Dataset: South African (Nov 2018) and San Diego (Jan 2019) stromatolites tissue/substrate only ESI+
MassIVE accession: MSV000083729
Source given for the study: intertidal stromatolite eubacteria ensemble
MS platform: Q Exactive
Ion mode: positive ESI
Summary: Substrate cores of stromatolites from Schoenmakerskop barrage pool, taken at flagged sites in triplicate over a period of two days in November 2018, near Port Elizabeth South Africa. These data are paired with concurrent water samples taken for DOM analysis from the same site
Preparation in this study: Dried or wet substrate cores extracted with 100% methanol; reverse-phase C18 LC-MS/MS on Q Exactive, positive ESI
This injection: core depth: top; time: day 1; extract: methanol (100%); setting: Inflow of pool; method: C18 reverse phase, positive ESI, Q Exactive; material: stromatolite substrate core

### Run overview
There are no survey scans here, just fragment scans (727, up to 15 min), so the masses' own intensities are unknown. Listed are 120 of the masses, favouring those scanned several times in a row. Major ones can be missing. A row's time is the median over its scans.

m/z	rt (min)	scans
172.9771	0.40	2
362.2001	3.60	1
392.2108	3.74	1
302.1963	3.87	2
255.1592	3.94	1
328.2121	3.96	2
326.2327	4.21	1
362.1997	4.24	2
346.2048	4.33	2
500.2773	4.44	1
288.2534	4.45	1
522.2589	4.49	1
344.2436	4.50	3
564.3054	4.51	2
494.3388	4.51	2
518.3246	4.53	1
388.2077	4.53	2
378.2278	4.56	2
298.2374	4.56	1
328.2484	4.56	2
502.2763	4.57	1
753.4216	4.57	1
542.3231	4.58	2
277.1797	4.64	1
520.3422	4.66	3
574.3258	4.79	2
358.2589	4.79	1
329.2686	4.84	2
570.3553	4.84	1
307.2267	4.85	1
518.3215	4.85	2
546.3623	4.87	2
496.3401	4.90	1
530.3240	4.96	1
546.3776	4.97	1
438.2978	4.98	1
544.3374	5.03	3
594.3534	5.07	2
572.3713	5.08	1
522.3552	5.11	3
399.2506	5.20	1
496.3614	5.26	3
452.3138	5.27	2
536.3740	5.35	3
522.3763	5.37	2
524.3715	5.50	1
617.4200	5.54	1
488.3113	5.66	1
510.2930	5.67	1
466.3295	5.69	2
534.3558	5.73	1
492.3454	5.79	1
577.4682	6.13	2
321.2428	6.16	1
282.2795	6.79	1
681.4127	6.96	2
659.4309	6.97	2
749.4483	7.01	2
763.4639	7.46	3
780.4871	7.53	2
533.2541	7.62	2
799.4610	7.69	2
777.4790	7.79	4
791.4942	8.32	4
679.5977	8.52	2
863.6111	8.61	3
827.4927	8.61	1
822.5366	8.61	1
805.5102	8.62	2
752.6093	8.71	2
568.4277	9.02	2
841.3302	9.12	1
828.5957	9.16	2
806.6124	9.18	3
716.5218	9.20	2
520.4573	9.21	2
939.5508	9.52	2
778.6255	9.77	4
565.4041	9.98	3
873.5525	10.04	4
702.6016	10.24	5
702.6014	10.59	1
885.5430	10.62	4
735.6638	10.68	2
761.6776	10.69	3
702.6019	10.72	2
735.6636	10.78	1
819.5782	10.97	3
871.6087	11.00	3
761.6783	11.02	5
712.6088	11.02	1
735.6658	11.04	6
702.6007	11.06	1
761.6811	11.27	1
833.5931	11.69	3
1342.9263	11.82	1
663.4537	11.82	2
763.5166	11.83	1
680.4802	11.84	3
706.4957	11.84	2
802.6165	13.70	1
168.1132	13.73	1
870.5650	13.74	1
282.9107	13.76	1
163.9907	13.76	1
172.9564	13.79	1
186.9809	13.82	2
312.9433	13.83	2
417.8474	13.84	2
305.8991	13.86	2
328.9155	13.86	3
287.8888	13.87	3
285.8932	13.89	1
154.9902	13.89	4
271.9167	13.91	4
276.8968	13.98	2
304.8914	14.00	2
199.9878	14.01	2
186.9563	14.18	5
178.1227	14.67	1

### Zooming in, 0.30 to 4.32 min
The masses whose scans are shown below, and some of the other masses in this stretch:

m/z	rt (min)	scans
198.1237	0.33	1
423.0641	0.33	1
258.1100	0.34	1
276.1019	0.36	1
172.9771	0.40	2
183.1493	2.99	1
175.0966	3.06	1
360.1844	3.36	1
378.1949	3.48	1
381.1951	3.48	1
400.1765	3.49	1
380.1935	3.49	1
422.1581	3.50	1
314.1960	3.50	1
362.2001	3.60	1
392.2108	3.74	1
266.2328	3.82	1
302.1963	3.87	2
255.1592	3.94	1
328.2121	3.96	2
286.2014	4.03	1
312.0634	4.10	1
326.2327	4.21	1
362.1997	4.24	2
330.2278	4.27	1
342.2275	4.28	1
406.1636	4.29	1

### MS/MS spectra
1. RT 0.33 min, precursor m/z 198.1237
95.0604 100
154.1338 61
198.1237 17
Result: Ion formula C9H16N3O2+; adduct and structure open.
Peak formulas, by exact mass:
198.1237 C9H16N3O2+ precursor
154.1338 C8H16N3+ (CO2 lost)
95.0604 C5H7N2+
Ranked candidates for C9H15N3O2 [M+H]+:
Hercynine, C[N+](C)(C)C(Cc1cnc[nH]1)C(=O)[O-] 36%
CC(CC(=O)O)NCCc1c[nH]cn1 3%
none of these 61%

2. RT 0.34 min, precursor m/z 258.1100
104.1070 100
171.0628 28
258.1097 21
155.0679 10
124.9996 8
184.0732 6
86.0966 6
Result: Ion formula C8H21NO6P+; adduct and structure open.
Peak formulas, by exact mass:
258.1097 C8H21NO6P+ precursor
184.0732 C5H15NO4P+ (C3H6O2 lost)
124.9996 C2H6O4P+
104.1070 C5H14NO+
86.0966 C5H12N+

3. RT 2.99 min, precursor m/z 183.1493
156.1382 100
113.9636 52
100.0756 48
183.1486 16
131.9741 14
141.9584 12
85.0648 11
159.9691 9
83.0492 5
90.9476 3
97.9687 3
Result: C10H19N2O+; most likely C10H18N2O as [M+H]+. No structure assigned.
Peak formulas, by exact mass:
183.1486 C10H19N2O+ precursor
156.1382 C9H18NO+ (HCN lost)
100.0756 C5H10NO+ (C5H9N lost)
85.0648 C5H9O+ (C5H10N2 lost)
83.0492 C5H7O+

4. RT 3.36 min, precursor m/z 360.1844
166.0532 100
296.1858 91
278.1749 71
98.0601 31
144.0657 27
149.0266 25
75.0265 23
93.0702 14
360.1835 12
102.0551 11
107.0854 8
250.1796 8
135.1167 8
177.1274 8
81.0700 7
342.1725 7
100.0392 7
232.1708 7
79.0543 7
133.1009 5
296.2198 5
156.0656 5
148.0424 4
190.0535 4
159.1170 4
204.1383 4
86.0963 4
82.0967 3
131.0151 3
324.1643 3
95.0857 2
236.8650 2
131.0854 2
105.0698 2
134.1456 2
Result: Ion formula C17H30NO5S+; adduct and structure open. Class: Carboxylic acids and derivatives.
Peak formulas, by exact mass:
360.1835 C17H30NO5S+ precursor
342.1725 C17H28NO4S+ (H2O lost)
296.1858 C16H26NO4+ (CH4OS lost)
278.1749 C16H24NO3+
250.1796 C15H24NO2+
190.0535 C7H12NO3S+
177.1274 C12H17O+
166.0532 C5H12NO3S+
159.1170 C12H15+
156.0656 C7H10NO3+
149.0266 C5H9O3S+
148.0424 C5H10NO2S+
144.0657 C6H10NO3+
135.1167 C10H15+
133.1009 C10H13+
107.0854 C8H11+
102.0551 C4H8NO2+
100.0392 C4H6NO2+
98.0601 C5H8NO+
93.0702 C7H9+
81.0700 C6H9+
79.0543 C6H7+
75.0265 C3H7S+
Ranked candidates for C17H29NO5S [M+H]+:
CCC=CCC1C(O)CCC1CC(=O)NC(CCS(C)=O)C(=O)O (in silico) 13%
none of these 87%

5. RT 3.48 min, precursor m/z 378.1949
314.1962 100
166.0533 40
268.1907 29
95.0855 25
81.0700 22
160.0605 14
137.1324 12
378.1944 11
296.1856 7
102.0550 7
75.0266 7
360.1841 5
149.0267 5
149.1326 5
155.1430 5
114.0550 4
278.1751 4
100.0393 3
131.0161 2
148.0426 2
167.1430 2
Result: C17H32NO6S+; most likely C17H31NO6S as [M+H]+. No structure assigned. Class: Carboxylic acids and derivatives.
Peak formulas, by exact mass:
378.1944 C17H32NO6S+ precursor
360.1841 C17H30NO5S+ (H2O lost)
314.1962 C16H28NO5+ (CH4OS lost)
296.1856 C16H26NO4+
278.1751 C16H24NO3+
268.1907 C15H26NO3+
166.0533 C5H12NO3S+
160.0605 C6H10NO4+
155.1430 C10H19O+
149.1326 C11H17+
149.0267 C5H9O3S+
137.1324 C10H17+
114.0550 C5H8NO2+
102.0550 C4H8NO2+
95.0855 C7H11+
81.0700 C6H9+
75.0266 C3H7S+

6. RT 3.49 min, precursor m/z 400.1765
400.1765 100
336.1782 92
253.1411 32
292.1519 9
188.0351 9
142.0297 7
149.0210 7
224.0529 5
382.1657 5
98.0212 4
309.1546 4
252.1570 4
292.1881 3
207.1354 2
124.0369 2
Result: Appears at about the same time as scan 5, and together they fit one molecule, C17H31NO6S, as [M+H]+ there and [M+Na]+ here. That would make the ion C17H31NNaO6S+.
Peak formulas, by exact mass:
400.1765 C17H31NNaO6S+ precursor
382.1657 C17H29NNaO5S+ (H2O lost)
336.1782 C16H27NNaO5+ (CH4OS lost)
292.1519 C14H23NNaO4+
253.1411 C12H22NaO4+
252.1570 C12H23NNaO3+
224.0529 C8H11NNaO5+
149.0210 C6H6NaO3+
142.0297 C4H9NNaOS+
98.0212 C2H5NNaO2+

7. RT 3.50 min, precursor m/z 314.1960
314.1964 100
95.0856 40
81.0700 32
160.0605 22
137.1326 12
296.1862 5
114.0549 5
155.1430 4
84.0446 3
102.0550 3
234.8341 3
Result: Ion formula C16H28NO5+; adduct and structure open.
Peak formulas, by exact mass:
314.1964 C16H28NO5+ precursor
296.1862 C16H26NO4+ (H2O lost)
160.0605 C6H10NO4+
155.1430 C10H19O+
137.1326 C10H17+
114.0549 C5H8NO2+
102.0550 C4H8NO2+
95.0856 C7H11+
84.0446 C4H6NO+
81.0700 C6H9+

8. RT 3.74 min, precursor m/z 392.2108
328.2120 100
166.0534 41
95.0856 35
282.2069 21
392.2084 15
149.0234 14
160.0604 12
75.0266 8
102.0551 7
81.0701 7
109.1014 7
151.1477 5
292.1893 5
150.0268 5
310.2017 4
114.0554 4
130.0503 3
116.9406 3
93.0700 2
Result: C18H34NO6S+; most likely C18H33NO6S as [M+H]+. No structure assigned.
Peak formulas, by exact mass:
392.2084 C18H34NO6S+ precursor
328.2120 C17H30NO5+ (CH4OS lost)
310.2017 C17H28NO4+
282.2069 C16H28NO3+
166.0534 C5H12NO3S+
160.0604 C6H10NO4+
151.1477 C11H19+
149.0234 C8H5O3+
109.1014 C8H13+
102.0551 C4H8NO2+
95.0856 C7H11+
81.0701 C6H9+
75.0266 C3H7S+

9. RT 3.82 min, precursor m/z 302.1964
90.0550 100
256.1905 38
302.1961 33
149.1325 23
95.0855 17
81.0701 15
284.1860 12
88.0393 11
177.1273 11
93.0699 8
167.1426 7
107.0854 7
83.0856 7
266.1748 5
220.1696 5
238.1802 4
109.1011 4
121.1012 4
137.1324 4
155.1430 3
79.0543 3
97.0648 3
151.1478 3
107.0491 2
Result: C15H28NO5+; most likely C15H27NO5 as [M+H]+. No structure assigned.
Peak formulas, by exact mass:
302.1961 C15H28NO5+ precursor
284.1860 C15H26NO4+ (H2O lost)
266.1748 C15H24NO3+ (2 H2O lost)
256.1905 C14H26NO3+ (CH2O2 lost)
238.1802 C14H24NO2+ (CH2O2 + H2O lost)
220.1696 C14H22NO+
177.1273 C12H17O+
167.1426 C11H19O+
149.1325 C11H17+
109.1011 C8H13+
107.0854 C8H11+
95.0855 C7H11+
93.0699 C7H9+
90.0550 C3H8NO2+
88.0393 C3H6NO2+
83.0856 C6H11+
81.0701 C6H9+

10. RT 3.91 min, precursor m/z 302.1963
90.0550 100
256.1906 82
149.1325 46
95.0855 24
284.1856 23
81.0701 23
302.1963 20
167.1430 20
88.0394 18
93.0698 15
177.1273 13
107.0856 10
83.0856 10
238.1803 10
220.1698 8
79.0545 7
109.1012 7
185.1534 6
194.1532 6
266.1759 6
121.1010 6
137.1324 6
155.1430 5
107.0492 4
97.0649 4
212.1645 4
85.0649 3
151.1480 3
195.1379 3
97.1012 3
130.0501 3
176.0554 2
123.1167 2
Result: C15H28NO5+; most likely C15H27NO5 as [M+H]+. No structure assigned.
Peak formulas, by exact mass:
302.1963 C15H28NO5+ precursor
284.1856 C15H26NO4+ (H2O lost)
266.1759 C15H24NO3+ (2 H2O lost)
256.1906 C14H26NO3+ (CH2O2 lost)
238.1803 C14H24NO2+ (CH2O2 + H2O lost)
220.1698 C14H22NO+
194.1532 C12H20NO+
185.1534 C11H21O2+
177.1273 C12H17O+
167.1430 C11H19O+
155.1430 C10H19O+
149.1325 C11H17+
137.1324 C10H17+
121.1010 C9H13+
109.1012 C8H13+
107.0856 C8H11+
107.0492 C7H7O+
95.0855 C7H11+
93.0698 C7H9+
90.0550 C3H8NO2+
88.0394 C3H6NO2+
83.0856 C6H11+
81.0701 C6H9+
79.0545 C6H7+

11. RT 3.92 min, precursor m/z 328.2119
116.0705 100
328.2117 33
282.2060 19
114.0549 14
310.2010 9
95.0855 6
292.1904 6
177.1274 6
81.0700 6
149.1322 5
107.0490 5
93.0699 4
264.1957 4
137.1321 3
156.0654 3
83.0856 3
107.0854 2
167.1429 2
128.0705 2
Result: Ion formula C17H30NO5+; adduct and structure open.
Peak formulas, by exact mass:
328.2117 C17H30NO5+ precursor
310.2010 C17H28NO4+ (H2O lost)
292.1904 C17H26NO3+ (2 H2O lost)
282.2060 C16H28NO3+ (CH2O2 lost)
177.1274 C12H17O+
149.1322 C11H17+
116.0705 C5H10NO2+
114.0549 C5H8NO2+
107.0490 C7H7O+
95.0855 C7H11+
81.0700 C6H9+

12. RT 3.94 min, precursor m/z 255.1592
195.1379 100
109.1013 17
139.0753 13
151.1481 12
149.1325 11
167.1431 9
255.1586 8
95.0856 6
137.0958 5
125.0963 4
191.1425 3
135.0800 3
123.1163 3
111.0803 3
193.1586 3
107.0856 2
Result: Ion formula C14H23O4+; adduct and structure open.
Peak formulas, by exact mass:
255.1586 C14H23O4+ precursor
195.1379 C12H19O2+ (C2H4O2 lost)
167.1431 C11H19O+ (C3H4O3 lost)
151.1481 C11H19+
149.1325 C11H17+
139.0753 C8H11O2+
137.0958 C9H13O+
109.1013 C8H13+
95.0856 C7H11+

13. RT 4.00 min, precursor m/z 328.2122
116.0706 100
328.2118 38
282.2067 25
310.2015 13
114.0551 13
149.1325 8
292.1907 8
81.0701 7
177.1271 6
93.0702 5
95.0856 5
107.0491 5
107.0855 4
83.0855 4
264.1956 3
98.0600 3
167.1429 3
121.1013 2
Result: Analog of 3-hydroxyundecanoyl proline (CCCCCCCCC(O)CC(=O)N1CCCC1C(=O)O); mass difference +27.9949, +CO. So [M+H]+ of C17H29NO5. The link is tentative.
Peak formulas, by exact mass:
328.2118 C17H30NO5+ precursor
310.2015 C17H28NO4+ (H2O lost)
282.2067 C16H28NO3+ (CH2O2 lost)
264.1956 C16H26NO2+ (CH2O2 + H2O lost)
177.1271 C12H17O+
167.1429 C11H19O+
149.1325 C11H17+
121.1013 C9H13+
116.0706 C5H10NO2+
114.0551 C5H8NO2+
107.0855 C8H11+
107.0491 C7H7O+
98.0600 C5H8NO+
95.0856 C7H11+
93.0702 C7H9+
83.0855 C6H11+
81.0701 C6H9+

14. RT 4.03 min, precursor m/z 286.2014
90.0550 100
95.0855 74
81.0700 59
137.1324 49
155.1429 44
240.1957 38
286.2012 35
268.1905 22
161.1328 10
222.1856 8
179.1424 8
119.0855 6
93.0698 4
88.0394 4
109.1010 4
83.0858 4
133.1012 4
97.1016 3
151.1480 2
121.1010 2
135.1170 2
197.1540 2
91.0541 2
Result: Ion formula C15H28NO4+; adduct and structure open. Class: Carboxylic acids and derivatives.
Peak formulas, by exact mass:
286.2012 C15H28NO4+ precursor
268.1905 C15H26NO3+ (H2O lost)
240.1957 C14H26NO2+ (CH2O2 lost)
222.1856 C14H24NO+ (CH2O2 + H2O lost)
179.1424 C12H19O+
161.1328 C12H17+
155.1429 C10H19O+
137.1324 C10H17+
119.0855 C9H11+
95.0855 C7H11+
93.0698 C7H9+
90.0550 C3H8NO2+
88.0394 C3H6NO2+
81.0700 C6H9+

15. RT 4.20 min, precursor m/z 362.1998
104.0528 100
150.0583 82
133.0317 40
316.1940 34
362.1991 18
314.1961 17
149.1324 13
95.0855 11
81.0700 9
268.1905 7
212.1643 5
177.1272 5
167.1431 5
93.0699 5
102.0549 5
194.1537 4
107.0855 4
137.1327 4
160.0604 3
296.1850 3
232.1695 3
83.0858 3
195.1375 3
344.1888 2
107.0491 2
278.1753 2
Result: C17H32NO5S+; most likely C17H31NO5S as [M+H]+. No structure assigned.
Peak formulas, by exact mass:
362.1991 C17H32NO5S+ precursor
316.1940 C16H30NO3S+ (CH2O2 lost)
314.1961 C16H28NO5+ (CH4S lost)
268.1905 C15H26NO3+ (C2H6O2S lost)
212.1643 C12H22NO2+
194.1537 C12H20NO+
177.1272 C12H17O+
167.1431 C11H19O+
150.0583 C5H12NO2S+
149.1324 C11H17+
133.0317 C5H9O2S+
107.0855 C8H11+
104.0528 C4H10NS+
102.0549 C4H8NO2+
95.0855 C7H11+
93.0699 C7H9+
81.0700 C6H9+

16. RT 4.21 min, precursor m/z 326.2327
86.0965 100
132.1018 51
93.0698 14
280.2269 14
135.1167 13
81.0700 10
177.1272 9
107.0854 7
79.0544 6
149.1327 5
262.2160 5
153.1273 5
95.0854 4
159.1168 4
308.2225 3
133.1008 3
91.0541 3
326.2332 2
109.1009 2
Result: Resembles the [M+H]+ spectrum of 3-hydroxylauroyl leucine (CCCCCCCCCC(O)CC(=O)NC(CC(C)C)C(=O)O, m/z 330.2639); the precursor differs by -H4. That gives C18H31NO4 ([M+H]+). Most simply four fewer hydrogens (two more double bonds or rings), position undetermined. The scaffold is a hypothesis.
Peak formulas, by exact mass:
326.2332 C18H32NO4+ precursor
308.2225 C18H30NO3+ (H2O lost)
280.2269 C17H30NO2+ (CH2O2 lost)
262.2160 C17H28NO+ (CH2O2 + H2O lost)
177.1272 C12H17O+
159.1168 C12H15+
132.1018 C6H14NO2+
107.0854 C8H11+
95.0854 C7H11+
93.0698 C7H9+
91.0541 C7H7+
86.0965 C5H12N+
81.0700 C6H9+
79.0544 C6H7+

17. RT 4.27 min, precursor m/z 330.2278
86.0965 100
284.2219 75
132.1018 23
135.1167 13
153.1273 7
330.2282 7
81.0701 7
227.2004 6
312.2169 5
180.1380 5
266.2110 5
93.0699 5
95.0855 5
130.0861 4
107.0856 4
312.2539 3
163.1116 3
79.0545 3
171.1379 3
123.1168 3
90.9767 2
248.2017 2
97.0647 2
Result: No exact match. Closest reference: 3-hydroxydecanoyl leucine, CCCCCCCC(O)CC(=O)NC(CC(C)C)C(=O)O ([M+H]+ 302.2326), shifted by +27.9949 (+CO). Ion C17H32NO5+, neutral C17H31NO5. The formula is firmer than the structure.
Peak formulas, by exact mass:
330.2282 C17H32NO5+ precursor
312.2169 C17H30NO4+ (H2O lost)
284.2219 C16H30NO3+ (CH2O2 lost)
266.2110 C16H28NO2+ (CH2O2 + H2O lost)
163.1116 C11H15O+
153.1273 C10H17O+
135.1167 C10H15+
132.1018 C6H14NO2+
130.0861 C6H12NO2+
107.0856 C8H11+
97.0647 C6H9O+
95.0855 C7H11+
93.0699 C7H9+
86.0965 C5H12N+
81.0701 C6H9+
79.0545 C6H7+

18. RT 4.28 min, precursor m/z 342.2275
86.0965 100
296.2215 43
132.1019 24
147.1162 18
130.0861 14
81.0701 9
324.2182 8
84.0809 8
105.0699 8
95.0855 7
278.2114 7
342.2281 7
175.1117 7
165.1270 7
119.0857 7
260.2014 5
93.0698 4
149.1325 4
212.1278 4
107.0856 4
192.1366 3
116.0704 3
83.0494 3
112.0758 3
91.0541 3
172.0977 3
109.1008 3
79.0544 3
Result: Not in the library, but it fragments like FA 12:2 amide of leucine offset by +31.9898 = +O2. Ion C18H32NO5+, neutral C18H31NO5. The formula is firmer than the structure.
Peak formulas, by exact mass:
342.2281 C18H32NO5+ precursor
296.2215 C17H30NO3+ (CH2O2 lost)
172.0977 C8H14NO3+
132.1019 C6H14NO2+
130.0861 C6H12NO2+
119.0857 C9H11+
112.0758 C6H10NO+
109.1008 C8H13+
107.0856 C8H11+
105.0699 C8H9+
95.0855 C7H11+
93.0698 C7H9+
91.0541 C7H7+
86.0965 C5H12N+
81.0701 C6H9+
79.0544 C6H7+

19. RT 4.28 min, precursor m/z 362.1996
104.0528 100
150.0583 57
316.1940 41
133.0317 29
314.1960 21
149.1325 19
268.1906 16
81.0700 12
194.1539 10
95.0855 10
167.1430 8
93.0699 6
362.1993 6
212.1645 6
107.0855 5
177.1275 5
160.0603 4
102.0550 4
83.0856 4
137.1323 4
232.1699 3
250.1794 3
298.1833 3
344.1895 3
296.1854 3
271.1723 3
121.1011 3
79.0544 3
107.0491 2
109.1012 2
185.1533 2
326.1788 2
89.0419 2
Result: C17H32NO5S+; most likely C17H31NO5S as [M+H]+. No structure assigned.
Peak formulas, by exact mass:
362.1993 C17H32NO5S+ precursor
316.1940 C16H30NO3S+ (CH2O2 lost)
314.1960 C16H28NO5+ (CH4S lost)
268.1906 C15H26NO3+ (C2H6O2S lost)
212.1645 C12H22NO2+
194.1539 C12H20NO+
177.1275 C12H17O+
167.1430 C11H19O+
160.0603 C6H10NO4+
150.0583 C5H12NO2S+
149.1325 C11H17+
133.0317 C5H9O2S+
107.0855 C8H11+
104.0528 C4H10NS+
95.0855 C7H11+
93.0699 C7H9+
81.0700 C6H9+

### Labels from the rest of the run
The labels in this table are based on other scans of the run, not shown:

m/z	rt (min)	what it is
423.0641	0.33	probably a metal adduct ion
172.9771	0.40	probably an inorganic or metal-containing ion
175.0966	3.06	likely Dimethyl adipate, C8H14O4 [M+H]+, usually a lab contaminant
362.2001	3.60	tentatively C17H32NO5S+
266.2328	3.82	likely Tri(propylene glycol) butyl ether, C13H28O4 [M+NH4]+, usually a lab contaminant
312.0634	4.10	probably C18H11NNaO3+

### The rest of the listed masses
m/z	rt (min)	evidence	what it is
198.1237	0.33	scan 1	C9H16N3O2+
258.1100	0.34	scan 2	C8H21NO6P+
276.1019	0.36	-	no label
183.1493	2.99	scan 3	probably C10H18N2O [M+H]+
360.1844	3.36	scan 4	C17H30NO5S+
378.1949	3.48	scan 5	probably C17H31NO6S [M+H]+
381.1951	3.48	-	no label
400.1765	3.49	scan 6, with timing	probably [M+Na]+ of the molecule that gives 378.1949 (C17H31NO6S)
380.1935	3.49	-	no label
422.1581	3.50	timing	probably [M+2Na-H]+ of the molecule that gives 378.1949 (C17H31NO6S)
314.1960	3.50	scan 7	C16H28NO5+
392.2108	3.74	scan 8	probably C18H33NO6S [M+H]+
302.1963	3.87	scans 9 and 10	probably C15H27NO5 [M+H]+
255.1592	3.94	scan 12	C14H23O4+
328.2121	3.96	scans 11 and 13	probably C17H29NO5 [M+H]+
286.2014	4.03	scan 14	C15H28NO4+
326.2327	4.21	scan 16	probably C18H31NO4 [M+H]+
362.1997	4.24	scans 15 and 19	probably C17H31NO5S [M+H]+
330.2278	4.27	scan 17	probably C17H31NO5 [M+H]+
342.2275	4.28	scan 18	C18H32NO5+
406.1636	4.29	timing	probably [M+2Na-H]+ of the molecule that gives 362.1997 (C17H31NO5S)

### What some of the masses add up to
- At 3.48 min, 3 masses probably come from one molecule, C17H31NO6S: 378.1949 [M+H]+, 400.1765 [M+Na]+ and 422.1581 [M+2Na-H]+.
- At 4.24 min, 2 masses probably come from one molecule, C17H31NO5S: 362.1997 [M+H]+ and 406.1636 [M+2Na-H]+.